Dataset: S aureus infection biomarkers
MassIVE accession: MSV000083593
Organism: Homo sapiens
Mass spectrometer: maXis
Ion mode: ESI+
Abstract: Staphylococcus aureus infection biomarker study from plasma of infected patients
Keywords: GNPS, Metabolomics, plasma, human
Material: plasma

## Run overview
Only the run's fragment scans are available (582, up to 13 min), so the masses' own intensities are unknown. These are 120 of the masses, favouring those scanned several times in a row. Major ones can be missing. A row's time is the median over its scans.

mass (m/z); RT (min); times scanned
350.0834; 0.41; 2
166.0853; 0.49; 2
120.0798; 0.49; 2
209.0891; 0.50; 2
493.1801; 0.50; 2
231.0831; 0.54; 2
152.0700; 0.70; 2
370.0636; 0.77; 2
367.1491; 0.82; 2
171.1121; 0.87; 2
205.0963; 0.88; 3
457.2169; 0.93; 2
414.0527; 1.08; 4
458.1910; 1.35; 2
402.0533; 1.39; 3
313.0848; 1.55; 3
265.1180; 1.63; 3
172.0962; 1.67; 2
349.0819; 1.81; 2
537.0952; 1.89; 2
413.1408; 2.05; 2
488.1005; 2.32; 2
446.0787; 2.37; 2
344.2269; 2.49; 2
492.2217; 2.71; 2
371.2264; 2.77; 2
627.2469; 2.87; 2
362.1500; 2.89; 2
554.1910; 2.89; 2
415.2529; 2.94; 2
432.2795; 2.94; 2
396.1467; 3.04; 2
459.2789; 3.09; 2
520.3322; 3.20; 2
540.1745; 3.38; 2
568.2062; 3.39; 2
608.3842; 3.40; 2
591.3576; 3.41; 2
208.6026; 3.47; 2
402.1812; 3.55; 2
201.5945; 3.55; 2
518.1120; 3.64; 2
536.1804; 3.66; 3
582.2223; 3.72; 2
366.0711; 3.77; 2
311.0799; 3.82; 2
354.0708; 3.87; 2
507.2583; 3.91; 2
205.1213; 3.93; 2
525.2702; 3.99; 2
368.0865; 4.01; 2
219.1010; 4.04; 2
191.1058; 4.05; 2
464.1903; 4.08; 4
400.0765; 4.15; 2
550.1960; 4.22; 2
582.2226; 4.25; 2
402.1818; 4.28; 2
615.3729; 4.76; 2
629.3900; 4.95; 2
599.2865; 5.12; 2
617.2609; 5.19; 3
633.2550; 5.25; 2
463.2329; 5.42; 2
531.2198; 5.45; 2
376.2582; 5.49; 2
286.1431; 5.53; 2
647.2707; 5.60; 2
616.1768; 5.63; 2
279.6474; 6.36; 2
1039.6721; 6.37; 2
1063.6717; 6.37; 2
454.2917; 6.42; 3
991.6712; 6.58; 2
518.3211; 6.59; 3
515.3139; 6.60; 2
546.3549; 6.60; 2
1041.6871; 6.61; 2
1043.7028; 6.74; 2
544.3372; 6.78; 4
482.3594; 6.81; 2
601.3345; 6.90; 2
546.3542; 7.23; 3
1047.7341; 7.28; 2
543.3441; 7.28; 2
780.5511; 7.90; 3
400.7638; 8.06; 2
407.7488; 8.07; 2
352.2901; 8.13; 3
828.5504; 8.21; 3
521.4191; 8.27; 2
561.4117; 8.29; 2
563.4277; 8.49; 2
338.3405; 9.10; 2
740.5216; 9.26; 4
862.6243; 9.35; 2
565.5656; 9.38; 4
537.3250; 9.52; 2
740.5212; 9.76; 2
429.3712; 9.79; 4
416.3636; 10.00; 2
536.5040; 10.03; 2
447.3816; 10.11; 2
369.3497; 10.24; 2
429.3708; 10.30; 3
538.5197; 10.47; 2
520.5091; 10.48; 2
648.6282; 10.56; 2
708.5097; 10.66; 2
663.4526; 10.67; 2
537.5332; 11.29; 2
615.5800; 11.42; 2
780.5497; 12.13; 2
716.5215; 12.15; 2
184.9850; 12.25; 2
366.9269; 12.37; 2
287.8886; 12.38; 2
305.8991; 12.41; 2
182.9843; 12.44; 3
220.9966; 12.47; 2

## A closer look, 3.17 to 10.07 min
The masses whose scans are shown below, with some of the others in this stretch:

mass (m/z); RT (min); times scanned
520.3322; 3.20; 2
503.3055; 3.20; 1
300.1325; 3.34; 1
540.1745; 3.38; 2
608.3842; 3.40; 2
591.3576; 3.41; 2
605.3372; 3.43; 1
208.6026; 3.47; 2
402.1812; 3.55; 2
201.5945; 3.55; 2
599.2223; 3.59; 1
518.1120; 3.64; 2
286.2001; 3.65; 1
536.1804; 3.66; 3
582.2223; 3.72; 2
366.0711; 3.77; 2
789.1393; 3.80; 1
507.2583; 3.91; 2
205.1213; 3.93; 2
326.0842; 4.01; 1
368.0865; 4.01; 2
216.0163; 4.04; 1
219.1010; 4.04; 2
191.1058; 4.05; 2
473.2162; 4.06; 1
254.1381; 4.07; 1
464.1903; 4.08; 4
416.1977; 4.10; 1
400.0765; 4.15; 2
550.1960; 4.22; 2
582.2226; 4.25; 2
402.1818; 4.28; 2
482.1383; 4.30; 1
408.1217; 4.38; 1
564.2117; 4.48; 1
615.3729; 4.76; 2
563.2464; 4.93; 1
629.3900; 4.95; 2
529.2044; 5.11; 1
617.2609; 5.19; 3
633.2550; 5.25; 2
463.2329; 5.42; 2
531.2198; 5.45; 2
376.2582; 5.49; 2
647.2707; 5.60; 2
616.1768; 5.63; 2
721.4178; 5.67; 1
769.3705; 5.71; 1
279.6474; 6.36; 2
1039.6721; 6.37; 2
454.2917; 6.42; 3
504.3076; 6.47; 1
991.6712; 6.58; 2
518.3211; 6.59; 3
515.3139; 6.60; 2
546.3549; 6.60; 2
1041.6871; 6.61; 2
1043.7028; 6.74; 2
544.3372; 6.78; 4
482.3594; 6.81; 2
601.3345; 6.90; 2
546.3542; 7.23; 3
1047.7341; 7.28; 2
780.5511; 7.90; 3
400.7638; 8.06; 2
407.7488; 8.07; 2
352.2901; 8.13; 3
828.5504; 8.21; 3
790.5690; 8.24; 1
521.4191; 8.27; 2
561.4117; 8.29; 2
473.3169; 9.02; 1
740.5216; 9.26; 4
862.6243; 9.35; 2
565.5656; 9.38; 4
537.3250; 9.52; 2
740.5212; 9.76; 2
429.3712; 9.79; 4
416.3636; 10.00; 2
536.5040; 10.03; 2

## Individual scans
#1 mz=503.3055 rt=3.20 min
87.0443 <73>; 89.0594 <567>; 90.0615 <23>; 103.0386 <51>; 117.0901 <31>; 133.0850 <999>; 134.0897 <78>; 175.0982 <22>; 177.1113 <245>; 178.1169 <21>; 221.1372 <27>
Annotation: C22H46O12, seen as [M+H]+. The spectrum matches undecaethylene glycol, OCCOCCOCCOCCOCCOCCOCCOCCOCCOCCOCCO (MSI level 2). Compound class: Organic oxygen compounds > Organooxygen compounds.
Peaks:
  221.1372 C10H21O5+
  177.1113 C8H17O4+
  133.0850 C6H13O3+
  117.0901 C6H13O2+
  89.0594 C4H9O2+
  87.0443 C4H7O2+

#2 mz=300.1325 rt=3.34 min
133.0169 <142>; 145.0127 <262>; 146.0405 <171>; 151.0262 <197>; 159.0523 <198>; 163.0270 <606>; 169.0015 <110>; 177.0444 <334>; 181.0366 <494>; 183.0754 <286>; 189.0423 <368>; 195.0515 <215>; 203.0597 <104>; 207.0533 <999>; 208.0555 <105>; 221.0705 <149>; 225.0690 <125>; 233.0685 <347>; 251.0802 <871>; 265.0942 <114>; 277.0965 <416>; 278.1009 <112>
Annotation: Neutral losses: H2O + NH3 to 265.0942.

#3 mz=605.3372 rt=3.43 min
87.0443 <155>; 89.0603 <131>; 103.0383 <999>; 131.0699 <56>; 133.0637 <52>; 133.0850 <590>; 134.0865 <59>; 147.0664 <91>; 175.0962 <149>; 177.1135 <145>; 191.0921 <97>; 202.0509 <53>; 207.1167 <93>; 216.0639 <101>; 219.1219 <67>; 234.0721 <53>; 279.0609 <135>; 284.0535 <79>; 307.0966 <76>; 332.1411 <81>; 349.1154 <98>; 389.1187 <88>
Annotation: Tentative composition C26H53O15+.
Peaks:
  307.0966 C19H15O4+
  219.1219 C10H19O5+
  207.1167 C16H15+
  175.0962 C8H15O4+
  133.0850 C6H13O3+
  133.0637 C9H9O+
  131.0699 C6H11O3+
  103.0383 C4H7O3+
  87.0443 C4H7O2+

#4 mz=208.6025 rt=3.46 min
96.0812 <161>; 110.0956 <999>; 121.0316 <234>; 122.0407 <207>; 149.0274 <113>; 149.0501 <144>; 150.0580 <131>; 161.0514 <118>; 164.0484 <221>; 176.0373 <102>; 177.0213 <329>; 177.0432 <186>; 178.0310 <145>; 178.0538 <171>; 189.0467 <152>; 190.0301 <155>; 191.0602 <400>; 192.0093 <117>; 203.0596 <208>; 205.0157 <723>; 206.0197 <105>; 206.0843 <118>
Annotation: Unknown.

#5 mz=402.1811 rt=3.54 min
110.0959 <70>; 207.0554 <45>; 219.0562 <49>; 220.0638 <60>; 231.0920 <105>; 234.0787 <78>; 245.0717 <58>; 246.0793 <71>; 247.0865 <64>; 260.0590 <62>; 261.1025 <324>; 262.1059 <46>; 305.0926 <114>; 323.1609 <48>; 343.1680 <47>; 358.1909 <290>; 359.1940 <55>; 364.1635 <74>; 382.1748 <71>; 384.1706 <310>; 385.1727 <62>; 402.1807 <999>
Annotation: [M+H]+ of moxifloxacin (C21H24FN3O4); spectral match. COc1c(N2CC3CCCNC3C2)c(F)cc2c(=O)c(C(=O)O)cn(C3CC3)c12.
Peaks:
  402.1807 precursor
  384.1706 C21H23FN3O3+ (H2O lost)
  382.1748 C21H24N3O4+ (HF lost)
  358.1909 C20H25FN3O2+ (CO2 lost)
  305.0926 C15H14FN2O4+ (C6H11N lost)
  261.1025 C14H14FN2O2+ (C7H11NO2 lost)
  260.0590 C13H9FN2O3+•
  247.0865 C13H12FN2O2+ (C8H13NO2 lost)
  246.0793 C13H11FN2O2+•
  245.0717 C13H10FN2O2+ (C8H15NO2 lost)
  231.0920 C13H12FN2O+ (C8H13NO3 lost)
  220.0638 C11H9FN2O2+•
  219.0562 C11H8FN2O2+ (C10H17NO2 lost)
  110.0959 C7H12N+

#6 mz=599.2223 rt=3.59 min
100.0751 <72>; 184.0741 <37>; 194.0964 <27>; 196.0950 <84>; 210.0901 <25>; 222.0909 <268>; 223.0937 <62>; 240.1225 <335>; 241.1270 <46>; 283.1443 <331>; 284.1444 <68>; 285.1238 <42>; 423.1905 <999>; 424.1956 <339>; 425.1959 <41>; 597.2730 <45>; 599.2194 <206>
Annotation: Likely formula C30H34N2O11 ([M+H]+, ion C30H35N2O11+).
Peaks:
  599.2194 precursor
  423.1905 C24H27N2O5+ (C6H8O6 lost)
  285.1238 C16H17N2O3+
  283.1443 C17H19N2O2+
  240.1225 C12H18NO4+
  222.0909 C15H12NO+
  196.0950 C10H14NO3+
  100.0751 C5H10NO+
Ranked candidates for C30H34N2O11 [M+H]+:
  COc1cc(OC2OC(C(=O)O)C(O)C(O)C2O)ccc1OCCNCC(O)COc1cccc2[nH]c3ccccc3c12 (in silico): 5%
  COc1ccc(OC2OC(C(=O)O)C(O)C(O)C2O)cc1OCCNCC(O)COc1cccc2[nH]c3ccccc3c12 (in silico): 3%
  COc1ccc(O)cc1OCCNCC(COc1cccc2[nH]c3ccccc3c12)OC1OC(C(=O)O)C(O)C(O)C1O (in silico): 3%
  other: 89%

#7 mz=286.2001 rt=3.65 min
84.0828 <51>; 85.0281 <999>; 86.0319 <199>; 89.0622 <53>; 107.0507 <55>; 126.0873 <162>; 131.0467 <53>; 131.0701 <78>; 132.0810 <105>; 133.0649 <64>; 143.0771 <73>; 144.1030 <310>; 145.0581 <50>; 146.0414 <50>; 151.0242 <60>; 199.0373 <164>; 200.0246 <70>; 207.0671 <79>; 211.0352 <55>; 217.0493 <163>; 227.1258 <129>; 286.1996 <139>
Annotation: Composition C15H28NO4+; not identified further.
Peaks:
  286.1996 precursor
  227.1258 C12H19O4+ (C3H9N lost)
  133.0649 C9H9O+
  132.0810 C9H10N+
  131.0701 C6H11O3+ (C9H17NO lost)
  85.0281 C4H5O2+

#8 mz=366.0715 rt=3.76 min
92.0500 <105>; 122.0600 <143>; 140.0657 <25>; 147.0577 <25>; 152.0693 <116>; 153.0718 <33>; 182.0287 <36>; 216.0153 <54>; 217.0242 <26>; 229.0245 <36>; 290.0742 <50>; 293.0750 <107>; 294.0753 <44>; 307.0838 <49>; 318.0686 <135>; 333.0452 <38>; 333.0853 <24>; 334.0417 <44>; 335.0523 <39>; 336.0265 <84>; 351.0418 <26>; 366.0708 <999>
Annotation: Composition C16H14F2N3O3S+; not identified further. Class: Benzimidazoles.
Peaks:
  366.0708 precursor
  335.0523 C15H11F2N3O2S+•
  293.0750 C14H14FN2O2S+ (C2FNO lost)
  229.0245 C9H7F2N2OS+ (C7H7NO2 lost)
  217.0242 C8H7F2N2OS+ (C8H7NO2 lost)
  182.0287 C8H4F2N2O+•
  152.0693 C8H10NO2+

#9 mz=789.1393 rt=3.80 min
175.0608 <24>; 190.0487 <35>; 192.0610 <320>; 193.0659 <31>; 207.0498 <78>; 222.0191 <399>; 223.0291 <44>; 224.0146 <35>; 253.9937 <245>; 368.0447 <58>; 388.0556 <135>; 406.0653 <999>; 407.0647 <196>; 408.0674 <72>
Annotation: Composition C32H30F4N6NaO8S2+; not identified further. Class: Benzimidazoles.

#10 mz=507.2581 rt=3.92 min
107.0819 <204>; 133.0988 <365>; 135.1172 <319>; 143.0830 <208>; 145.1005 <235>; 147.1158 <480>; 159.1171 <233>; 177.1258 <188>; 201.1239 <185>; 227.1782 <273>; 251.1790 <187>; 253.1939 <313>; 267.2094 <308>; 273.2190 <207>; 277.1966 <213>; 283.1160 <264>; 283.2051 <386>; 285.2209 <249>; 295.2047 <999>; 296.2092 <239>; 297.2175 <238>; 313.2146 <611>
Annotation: Composition C27H39O9+; not identified further. Class: Steroids and steroid derivatives.
Peaks:
  313.2146 C21H29O2+ (C6H10O7 lost)
  295.2047 C21H27O+
  285.2209 C20H29O+
  283.2051 C20H27O+
  283.1160 C14H19O6+
  273.2190 C19H29O+
  267.2094 C20H27+
  253.1939 C19H25+
  251.1790 C19H23+
  227.1782 C17H23+
  177.1258 C12H17O+
  159.1171 C12H15+
  147.1158 C11H15+
  145.1005 C11H13+
  135.1172 C10H15+
Ranked candidates:
  Cortolone-3-glucuronide, CC12CC(OC3OC(C(=O)O)C(O)C(O)C3O)CCC1CCC1C2C(=O)CC2(C)C1CCC2(O)C(O)CO as [M+H-2H2O]+: 18%
  CC12CCC(OC3OC(C(=O)O)C(O)C(O)C3O)CC1CCC1C2C(O)CC2(C)C1CCC2(O)C(=O)CO as [M+H-2H2O]+: 11%
  CC12CC(=O)C3C(CCC4CC(OC5OC(C(=O)O)C(O)C(O)C5O)CCC43C)C1CCC2C(=O)CO as [M+H-H2O]+: 6%
  CC12CC(=O)C3C(CCC4CC(O)CCC43C)C1CCC2C(=O)COC1OC(C(=O)O)C(O)C(O)C1O as [M+H-H2O]+: 4%
  other: 61%

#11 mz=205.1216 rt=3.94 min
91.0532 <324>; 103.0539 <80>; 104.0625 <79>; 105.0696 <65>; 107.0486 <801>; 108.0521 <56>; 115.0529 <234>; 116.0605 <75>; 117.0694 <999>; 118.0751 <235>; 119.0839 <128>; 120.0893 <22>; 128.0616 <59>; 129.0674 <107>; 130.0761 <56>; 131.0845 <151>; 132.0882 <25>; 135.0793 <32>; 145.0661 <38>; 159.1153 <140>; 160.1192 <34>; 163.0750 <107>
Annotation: Composition C13H17O2+; not identified further. Class: Phenylpropanoic acids.
Peaks:
  163.0750 C10H11O2+ (C3H6 lost)
  159.1153 C12H15+ (CH2O2 lost)
  131.0845 C10H11+ (C3H6O2 lost)
  117.0694 C9H9+ (C4H8O2 lost)
  115.0529 C9H7+ (C4H10O2 lost)
  107.0486 C7H7O+ (C6H10O lost)
  105.0696 C8H9+ (C5H8O2 lost)
  103.0539 C8H7+ (C5H10O2 lost)
  91.0532 C7H7+ (C6H10O2 lost)

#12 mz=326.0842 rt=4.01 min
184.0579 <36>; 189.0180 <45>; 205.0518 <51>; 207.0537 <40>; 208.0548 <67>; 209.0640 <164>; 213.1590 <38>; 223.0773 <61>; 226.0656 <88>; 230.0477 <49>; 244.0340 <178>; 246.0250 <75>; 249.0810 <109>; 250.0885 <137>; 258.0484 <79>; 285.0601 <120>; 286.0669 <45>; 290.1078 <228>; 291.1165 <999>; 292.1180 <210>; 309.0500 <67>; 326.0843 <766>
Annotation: Neutral formula C18H13ClFN3 ([M+H]+); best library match Midazolam, SMILES n1cc2n(c1C)-c1ccc(Cl)cc1C(c1ccccc1F)=NC2.
Peaks:
  326.0843 precursor
  291.1165 C18H14FN3+•
  290.1078 C18H13FN3+ (HCl lost)
  258.0484 C15H10ClFN+ (C3H4N2 lost)
  250.0885 C16H11FN2+•
  249.0810 C16H10FN2+ (C2H4ClN lost)
  230.0477 C12H9ClN3+ (C6H5F lost)
  208.0548 C14H7FN+ (C4H7ClN2 lost)
  205.0518 C11H10ClN2+ (C7H4FN lost)

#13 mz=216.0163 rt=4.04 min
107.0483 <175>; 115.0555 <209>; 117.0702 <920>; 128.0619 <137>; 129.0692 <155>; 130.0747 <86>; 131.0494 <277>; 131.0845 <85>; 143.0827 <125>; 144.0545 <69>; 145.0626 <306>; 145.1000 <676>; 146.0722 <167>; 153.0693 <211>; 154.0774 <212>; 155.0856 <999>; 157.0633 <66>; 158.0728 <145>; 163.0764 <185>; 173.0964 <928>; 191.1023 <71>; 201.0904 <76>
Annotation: No annotation.

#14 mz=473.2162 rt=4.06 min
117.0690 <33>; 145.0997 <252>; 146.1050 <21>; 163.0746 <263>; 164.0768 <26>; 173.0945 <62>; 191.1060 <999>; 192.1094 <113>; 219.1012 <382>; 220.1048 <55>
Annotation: Composition C26H33O8+; not identified further.
Peaks:
  219.1012 C13H15O3+
  191.1060 C12H15O2+
  173.0945 C12H13O+
  163.0746 C10H11O2+
  145.0997 C11H13+

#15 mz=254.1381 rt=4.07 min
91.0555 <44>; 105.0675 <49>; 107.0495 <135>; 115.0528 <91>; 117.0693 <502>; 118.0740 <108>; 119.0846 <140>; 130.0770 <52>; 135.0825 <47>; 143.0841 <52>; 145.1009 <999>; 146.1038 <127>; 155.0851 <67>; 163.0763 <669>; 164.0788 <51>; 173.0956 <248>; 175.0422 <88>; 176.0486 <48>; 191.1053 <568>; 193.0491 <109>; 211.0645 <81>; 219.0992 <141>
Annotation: Likely Ibuprofen carboxy acid, CC(Cc1ccc(C(C)C(=O)O)cc1)C(=O)O (C13H16O4, [M+NH4]+). Class: Phenylpropanoic acids.
Peaks:
  191.1053 C12H15O2+ (CH5NO2 lost)
  173.0956 C12H13O+
  155.0851 C12H11+
  145.1009 C11H13+ (C2H7NO4 lost)
  143.0841 C11H11+
  119.0846 C9H11+ (C4H9NO4 lost)
  117.0693 C9H9+ (C4H11NO4 lost)
  115.0528 C9H7+
  107.0495 C7H7O+ (C6H13NO3 lost)
Ranked candidates for C13H16O4 [M+NH4]+:
  Ibuprofen carboxy acid, CC(Cc1ccc(C(C)C(=O)O)cc1)C(=O)O: 84%
  2-[3-(1-carboxyethyl)-5-methylphenyl]propanoic acid, Cc1cc(C(C)C(=O)O)cc(C(C)C(=O)O)c1: 4%
  other: 12%

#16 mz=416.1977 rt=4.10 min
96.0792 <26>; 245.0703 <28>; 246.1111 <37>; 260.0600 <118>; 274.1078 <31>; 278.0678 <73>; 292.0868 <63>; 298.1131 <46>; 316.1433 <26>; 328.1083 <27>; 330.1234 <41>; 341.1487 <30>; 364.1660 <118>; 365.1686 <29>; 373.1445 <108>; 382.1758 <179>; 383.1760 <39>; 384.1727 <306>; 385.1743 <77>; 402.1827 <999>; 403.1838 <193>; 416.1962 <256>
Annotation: Probably not a sample metabolite as such: iron adduct ion, FeC18H36N2O5+.

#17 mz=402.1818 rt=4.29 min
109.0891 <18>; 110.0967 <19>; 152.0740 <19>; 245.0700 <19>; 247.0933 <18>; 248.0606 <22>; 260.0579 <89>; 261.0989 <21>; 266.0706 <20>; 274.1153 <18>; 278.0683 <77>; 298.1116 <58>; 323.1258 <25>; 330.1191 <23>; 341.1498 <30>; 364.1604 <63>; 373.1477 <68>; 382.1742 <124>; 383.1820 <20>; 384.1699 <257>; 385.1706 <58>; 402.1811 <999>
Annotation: Level 4: C21H25FN3O4+.
Peaks:
  402.1811 precursor
  384.1699 C21H23FN3O3+ (H2O lost)
  382.1742 C21H24N3O4+ (HF lost)
  341.1498 C19H21N2O4+ (C2H4FN lost)
  323.1258 C20H19O4+ (CH6FN3 lost)
  298.1116 C17H15FN2O2+•
  278.0683 C13H11FN2O4+•
  260.0579 C13H9FN2O3+•
  245.0700 C13H10FN2O2+ (C8H15NO2 lost)
  110.0967 C7H12N+

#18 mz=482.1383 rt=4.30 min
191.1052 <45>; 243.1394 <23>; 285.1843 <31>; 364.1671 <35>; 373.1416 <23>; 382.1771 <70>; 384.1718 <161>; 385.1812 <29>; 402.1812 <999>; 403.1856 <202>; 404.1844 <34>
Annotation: Likely formula C21H24FN3O7S ([M+H]+, ion C21H25FN3O7S+). Class: Quinolines and derivatives.
Peaks:
  402.1812 C21H25FN3O4+ (SO3 lost)
  384.1718 C21H23FN3O3+ (H2O4S lost)
  382.1771 C18H25FN3O5+ (C3O2S lost)
  191.1052 C12H15O2+
Ranked candidates for C21H24FN3O7S [M+H]+:
  COc1c(N2CC3CCCN(S(=O)(=O)O)C3C2)c(F)cc2c(=O)c(C(=O)O)cn(C3CC3)c12: 50%
  COc1c(N2CC3CCCNC3C2)c(F)cc2c(=O)c(C(=O)OS(=O)(=O)O)cn(C3CC3)c12: 17%
  other: 33%

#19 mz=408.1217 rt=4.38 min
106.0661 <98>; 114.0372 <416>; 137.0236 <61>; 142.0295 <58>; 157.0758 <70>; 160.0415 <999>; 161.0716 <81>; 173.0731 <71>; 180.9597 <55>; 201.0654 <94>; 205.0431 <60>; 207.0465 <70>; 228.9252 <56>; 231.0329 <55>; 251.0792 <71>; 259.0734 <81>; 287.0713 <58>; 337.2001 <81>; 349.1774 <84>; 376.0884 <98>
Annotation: Composition C18H22N3O6S+; not identified further.
Peaks:
  259.0734 C10H15N2O4S+ (C8H7NO2 lost)
  251.0792 C15H11N2O2+
  207.0465 C11H11O2S+
  205.0431 C10H9N2OS+
  201.0654 C11H9N2O2+
  173.0731 C7H13N2OS+
  160.0415 C6H10NO2S+
  157.0758 C10H9N2+
  137.0236 C7H5O3+
  114.0372 C5H8NS+

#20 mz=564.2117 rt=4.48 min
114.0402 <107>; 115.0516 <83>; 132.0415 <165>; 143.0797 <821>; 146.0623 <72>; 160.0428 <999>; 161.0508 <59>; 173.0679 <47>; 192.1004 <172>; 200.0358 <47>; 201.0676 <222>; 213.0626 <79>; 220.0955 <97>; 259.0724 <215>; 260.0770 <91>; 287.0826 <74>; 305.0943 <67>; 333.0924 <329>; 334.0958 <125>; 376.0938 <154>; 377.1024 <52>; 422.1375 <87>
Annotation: Likely formula C25H33N5O8S ([M+H]+, ion C25H34N5O8S+).
Peaks:
  422.1375 C19H24N3O6S+ (C6H10N2O2 lost)
  376.0938 C17H18N3O5S+ (C8H16N2O3 lost)
  287.0826 C15H15N2O2S+
  220.0955 C12H14NO3+
  201.0676 C8H13N2O2S+
  192.1004 C11H14NO2+
  160.0428 C6H10NO2S+
  146.0623 C6H12NOS+
Ranked candidates for C25H33N5O8S [M+H]+:
  CCOC(=O)C(NC(=O)C(NC(=O)N1CCN(CC)C(=O)C1=O)c1ccccc1)C1NC(C(=O)O)C(C)(C)S1 (in silico): 22%
  other: 78%

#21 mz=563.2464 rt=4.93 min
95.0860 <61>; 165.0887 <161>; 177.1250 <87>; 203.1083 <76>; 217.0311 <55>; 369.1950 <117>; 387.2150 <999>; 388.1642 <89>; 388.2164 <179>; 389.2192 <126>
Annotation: Likely formula C27H40O11 ([M+Na]+, ion C27H40NaO11+).
Peaks:
  387.2150 C23H31O5+ (C4H9NaO6 lost)
  217.0311 C6H10NaO7+
  177.1250 C10H18NaO+
  165.0887 C8H14NaO2+
  95.0860 C7H11+
Ranked candidates for C27H40O11 [M+Na]+:
  CC12CCC(OC3OC(C(=O)O)C(O)C(O)C3O)CC1CCC1C2C(=O)CC2(C)C1CCC2(O)C(=O)CO: 14%
  other: 86%

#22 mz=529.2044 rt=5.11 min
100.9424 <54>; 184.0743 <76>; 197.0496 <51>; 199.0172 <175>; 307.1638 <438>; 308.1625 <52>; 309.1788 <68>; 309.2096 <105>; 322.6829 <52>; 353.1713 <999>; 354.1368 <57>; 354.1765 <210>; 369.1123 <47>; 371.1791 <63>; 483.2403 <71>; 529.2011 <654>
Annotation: Tentative composition C26H34NaO10+. This ion alone may not settle the call.
Peaks:
  529.2011 precursor
  371.1791 C20H28NaO5+ (C6H6O5 lost)
  369.1123 C15H22NaO9+ (C11H12O lost)
  353.1713 C20H26NaO4+ (C6H8O6 lost)
  307.1638 C19H24NaO2+

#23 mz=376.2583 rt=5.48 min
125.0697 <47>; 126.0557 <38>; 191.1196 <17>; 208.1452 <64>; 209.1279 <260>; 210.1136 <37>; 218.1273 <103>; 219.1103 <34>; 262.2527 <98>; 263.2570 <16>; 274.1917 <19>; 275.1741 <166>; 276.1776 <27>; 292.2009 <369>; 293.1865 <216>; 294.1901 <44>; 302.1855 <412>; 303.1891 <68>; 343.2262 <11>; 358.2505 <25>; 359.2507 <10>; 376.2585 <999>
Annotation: Composition C21H34N3O3+; not identified further. Class: Benzene and substituted derivatives.
Peaks:
  376.2585 precursor
  302.1855 C17H24N3O2+ (C4H10O lost)
  293.1865 C16H25N2O3+ (C5H9N lost)
  292.2009 C16H26N3O2+ (C5H8O lost)
  275.1741 C16H23N2O2+ (C5H11NO lost)
  262.2527 C18H32N+ (C3H2N2O3 lost)
  218.1273 C12H16N3O+ (C9H18O2 lost)
  209.1279 C11H17N2O2+ (C10H17NO lost)
  208.1452 C13H20O2+•
  125.0697 C6H9N2O+

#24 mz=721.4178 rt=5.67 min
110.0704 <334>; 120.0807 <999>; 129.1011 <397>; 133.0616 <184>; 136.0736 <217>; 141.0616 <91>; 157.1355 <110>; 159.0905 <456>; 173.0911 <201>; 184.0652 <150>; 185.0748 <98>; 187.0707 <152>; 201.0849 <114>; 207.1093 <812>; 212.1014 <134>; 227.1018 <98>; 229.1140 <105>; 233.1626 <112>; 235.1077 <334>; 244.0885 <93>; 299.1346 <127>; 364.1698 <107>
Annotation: Fragments with one fitting formula: 173.0911 C7H13N2O3+, 159.0905 C10H11N2+, 120.0807 C8H10N+, 110.0704 C5H8N3+. Commonly read as 159.0905 (tryptophan immonium), 120.0807 (phenylalanine immonium), 110.0704 (histidine immonium), though other structures fit.

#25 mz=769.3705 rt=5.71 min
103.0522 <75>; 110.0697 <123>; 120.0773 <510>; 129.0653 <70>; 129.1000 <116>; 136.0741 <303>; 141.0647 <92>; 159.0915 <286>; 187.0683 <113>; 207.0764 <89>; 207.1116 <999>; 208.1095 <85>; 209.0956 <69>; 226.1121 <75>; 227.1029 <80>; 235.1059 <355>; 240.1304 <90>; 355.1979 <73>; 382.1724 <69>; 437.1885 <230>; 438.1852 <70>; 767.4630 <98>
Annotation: Fragments with one fitting formula: 141.0647 C6H9N2O2+, 129.0653 C5H9N2O2+.

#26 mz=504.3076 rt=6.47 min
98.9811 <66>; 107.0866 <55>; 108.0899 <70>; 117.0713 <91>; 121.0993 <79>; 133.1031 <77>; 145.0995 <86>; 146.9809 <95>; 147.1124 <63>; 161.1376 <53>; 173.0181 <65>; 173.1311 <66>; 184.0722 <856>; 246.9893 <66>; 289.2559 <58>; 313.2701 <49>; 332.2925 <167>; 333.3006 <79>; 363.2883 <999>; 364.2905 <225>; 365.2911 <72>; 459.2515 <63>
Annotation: Composition C25H47NO7P+; not identified further. Class: Glycerophospholipids.
Peaks:
  363.2883 C23H39O3+ (C2H8NO4P lost)
  332.2925 C22H38NO+ (C3H9O6P lost)
  184.0722 C5H15NO4P+
  173.1311 C13H17+

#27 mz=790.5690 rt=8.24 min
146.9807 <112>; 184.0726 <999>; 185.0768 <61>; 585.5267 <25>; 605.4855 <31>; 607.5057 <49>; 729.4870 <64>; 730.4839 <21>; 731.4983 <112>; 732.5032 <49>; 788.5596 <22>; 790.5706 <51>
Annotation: Tentative composition C44H82NNaO7P+. Class: Glycerophospholipids.
Peaks:
  790.5706 precursor
  731.4983 C41H73NaO7P+ (C3H9N lost)
  146.9807 C2H5NaO4P+

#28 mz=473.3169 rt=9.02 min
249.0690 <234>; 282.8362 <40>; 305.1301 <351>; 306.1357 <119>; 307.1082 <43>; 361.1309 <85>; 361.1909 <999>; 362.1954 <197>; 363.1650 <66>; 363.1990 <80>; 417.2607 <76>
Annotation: Likely formula C29H45O3P ([M+H]+, ion C29H46O3P+). Class: Benzene and substituted derivatives.
Peaks:
  361.1909 C21H30O3P+ (C8H16 lost)
  305.1301 C17H22O3P+ (C12H24 lost)
Ranked candidates for C29H45O3P [M+H]+:
  CC(C)(C)c1ccc(OP(C)(=O)Oc2ccc(C(C)(C)C)cc2C(C)(C)C)c(C(C)(C)C)c1: 25%
  bis(2,4-ditert-butylphenyl) methyl phosphite, COP(Oc1ccc(C(C)(C)C)cc1C(C)(C)C)Oc1ccc(C(C)(C)C)cc1C(C)(C)C: 14%
  Cc1cc(C(C)(C)C)c(OP(O)Oc2ccc(C(C)(C)C)cc2C(C)(C)C)c(C(C)(C)C)c1: 11%
  other: 50%

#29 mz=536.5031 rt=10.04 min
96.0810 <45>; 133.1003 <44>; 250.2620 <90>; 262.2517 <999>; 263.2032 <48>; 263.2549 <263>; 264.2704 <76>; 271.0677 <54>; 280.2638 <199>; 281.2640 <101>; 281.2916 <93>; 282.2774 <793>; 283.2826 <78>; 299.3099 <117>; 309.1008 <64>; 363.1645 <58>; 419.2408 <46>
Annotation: Likely formula C34H65NO3 ([M+H]+, ion C34H66NO3+).
Peaks:
  282.2774 C18H36NO+
  280.2638 C18H34NO+
  262.2517 C18H32N+
  133.1003 C10H13+
  96.0810 C6H10N+

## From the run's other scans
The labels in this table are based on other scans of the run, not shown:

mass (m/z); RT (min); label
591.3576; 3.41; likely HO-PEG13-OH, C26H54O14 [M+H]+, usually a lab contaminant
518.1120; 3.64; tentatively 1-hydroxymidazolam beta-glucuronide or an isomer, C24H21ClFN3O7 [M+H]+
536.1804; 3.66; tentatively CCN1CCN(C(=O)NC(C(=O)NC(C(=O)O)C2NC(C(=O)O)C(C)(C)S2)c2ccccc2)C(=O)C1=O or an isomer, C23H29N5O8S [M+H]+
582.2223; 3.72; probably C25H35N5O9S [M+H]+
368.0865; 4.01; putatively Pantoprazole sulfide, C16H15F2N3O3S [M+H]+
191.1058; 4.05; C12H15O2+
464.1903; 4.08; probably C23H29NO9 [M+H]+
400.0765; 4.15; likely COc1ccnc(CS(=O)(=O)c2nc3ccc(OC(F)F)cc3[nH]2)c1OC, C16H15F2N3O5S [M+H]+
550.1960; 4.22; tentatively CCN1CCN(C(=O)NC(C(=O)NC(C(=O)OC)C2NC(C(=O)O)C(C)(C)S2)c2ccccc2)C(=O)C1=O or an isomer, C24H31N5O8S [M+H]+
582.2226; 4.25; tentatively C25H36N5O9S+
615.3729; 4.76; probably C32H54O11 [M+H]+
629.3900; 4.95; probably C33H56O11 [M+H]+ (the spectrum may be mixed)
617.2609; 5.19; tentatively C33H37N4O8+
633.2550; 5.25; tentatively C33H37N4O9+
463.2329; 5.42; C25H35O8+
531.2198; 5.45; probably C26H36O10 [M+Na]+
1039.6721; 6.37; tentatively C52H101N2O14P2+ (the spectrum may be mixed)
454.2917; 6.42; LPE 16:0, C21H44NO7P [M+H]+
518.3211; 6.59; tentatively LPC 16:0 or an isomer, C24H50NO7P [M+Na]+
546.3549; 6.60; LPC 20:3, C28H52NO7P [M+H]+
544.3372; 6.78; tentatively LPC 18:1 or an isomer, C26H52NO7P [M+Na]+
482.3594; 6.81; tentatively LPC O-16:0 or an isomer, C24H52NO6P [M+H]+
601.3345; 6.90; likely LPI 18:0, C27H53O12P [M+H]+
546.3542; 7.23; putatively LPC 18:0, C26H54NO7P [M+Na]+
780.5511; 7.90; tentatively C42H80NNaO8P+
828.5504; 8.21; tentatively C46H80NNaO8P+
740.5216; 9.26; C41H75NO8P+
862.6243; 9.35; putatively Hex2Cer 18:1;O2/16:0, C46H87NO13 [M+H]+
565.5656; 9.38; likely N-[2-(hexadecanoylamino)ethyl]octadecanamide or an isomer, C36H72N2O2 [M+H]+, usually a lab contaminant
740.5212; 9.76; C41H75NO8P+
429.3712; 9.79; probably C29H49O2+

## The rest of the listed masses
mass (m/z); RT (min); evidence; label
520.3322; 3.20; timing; probably [M+NH4]+ of the molecule that gives 503.3055 (putatively undecaethylene glycol), usually a lab contaminant
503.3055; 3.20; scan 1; putatively undecaethylene glycol, C22H46O12 [M+H]+, usually a lab contaminant
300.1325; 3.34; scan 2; unassigned
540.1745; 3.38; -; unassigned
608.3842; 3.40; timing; probably [M+NH4]+ of the molecule that gives 591.3576 (likely HO-PEG13-OH), usually a lab contaminant
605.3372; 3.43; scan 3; tentatively C26H53O15+
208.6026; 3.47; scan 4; unassigned
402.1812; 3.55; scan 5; putatively moxifloxacin, C21H24FN3O4 [M+H]+
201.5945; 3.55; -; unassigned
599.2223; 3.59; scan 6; probably C30H34N2O11 [M+H]+
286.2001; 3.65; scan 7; C15H28NO4+
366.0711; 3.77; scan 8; C16H14F2N3O3S+
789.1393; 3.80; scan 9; C32H30F4N6NaO8S2+
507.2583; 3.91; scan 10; C27H39O9+
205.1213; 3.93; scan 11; C13H17O2+
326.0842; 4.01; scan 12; putatively Midazolam, C18H13ClFN3 [M+H]+
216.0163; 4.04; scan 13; unassigned
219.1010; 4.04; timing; probably [M+H-H2O]+ of the molecule that gives 254.1381 (likely Ibuprofen carboxy acid)
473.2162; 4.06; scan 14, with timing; probably [2M+H]+ of the molecule that gives 254.1381 (likely Ibuprofen carboxy acid)
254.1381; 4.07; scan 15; likely Ibuprofen carboxy acid, C13H16O4 [M+NH4]+
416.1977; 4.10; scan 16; probably an iron adduct ion
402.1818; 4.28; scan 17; C21H25FN3O4+
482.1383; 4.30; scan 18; probably C21H24FN3O7S [M+H]+
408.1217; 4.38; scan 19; C18H22N3O6S+
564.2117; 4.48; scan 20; probably C25H33N5O8S [M+H]+
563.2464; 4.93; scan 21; probably C27H40O11 [M+Na]+
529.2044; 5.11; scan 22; tentatively C26H34NaO10+
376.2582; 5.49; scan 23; C21H34N3O3+
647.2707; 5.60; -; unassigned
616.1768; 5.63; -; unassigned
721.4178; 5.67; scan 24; unassigned
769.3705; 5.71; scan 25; unassigned
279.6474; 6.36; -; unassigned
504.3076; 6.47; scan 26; C25H47NO7P+
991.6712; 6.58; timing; probably [2M+H]+ of the molecule that gives 518.3211 (tentatively LPC 16:0 or an isomer)
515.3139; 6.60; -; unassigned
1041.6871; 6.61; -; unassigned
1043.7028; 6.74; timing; probably [2M+H]+ of the molecule that gives 544.3372 (tentatively LPC 18:1 or an isomer)
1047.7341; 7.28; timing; probably [2M+H]+ of the molecule that gives 546.3542 (putatively LPC 18:0)
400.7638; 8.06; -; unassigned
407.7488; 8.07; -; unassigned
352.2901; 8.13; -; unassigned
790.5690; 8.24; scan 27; tentatively C44H82NNaO7P+
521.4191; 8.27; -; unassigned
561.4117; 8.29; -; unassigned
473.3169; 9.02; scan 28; probably C29H45O3P [M+H]+
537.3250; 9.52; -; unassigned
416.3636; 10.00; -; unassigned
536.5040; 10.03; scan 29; probably C34H65NO3 [M+H]+

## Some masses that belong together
- At 3.20 min, 2 masses probably come from one molecule, putatively undecaethylene glycol (C22H46O12), usually a lab contaminant: 503.3055 [M+H]+ and 520.3322 [M+NH4]+.
- At 3.41 min, 2 masses probably come from one molecule, likely HO-PEG13-OH (C26H54O14), usually a lab contaminant: 591.3576 [M+H]+ and 608.3842 [M+NH4]+.
- At 4.07 min, 3 masses probably come from one molecule, likely Ibuprofen carboxy acid (C13H16O4): 254.1381 [M+NH4]+, 219.1010 [M+H-H2O]+ and 473.2162 [2M+H]+.
- At 6.59 min, 2 masses probably come from one molecule, tentatively LPC 16:0 or an isomer (C24H50NO7P): 518.3211 [M+Na]+ and 991.6712 [2M+H]+.
- At 6.78 min, 2 masses probably come from one molecule, tentatively LPC 18:1 or an isomer (C26H52NO7P): 544.3372 [M+Na]+ and 1043.7028 [2M+H]+.
- At 7.23 min, 2 masses probably come from one molecule, putatively LPC 18:0 (C26H54NO7P): 546.3542 [M+Na]+ and 1047.7341 [2M+H]+.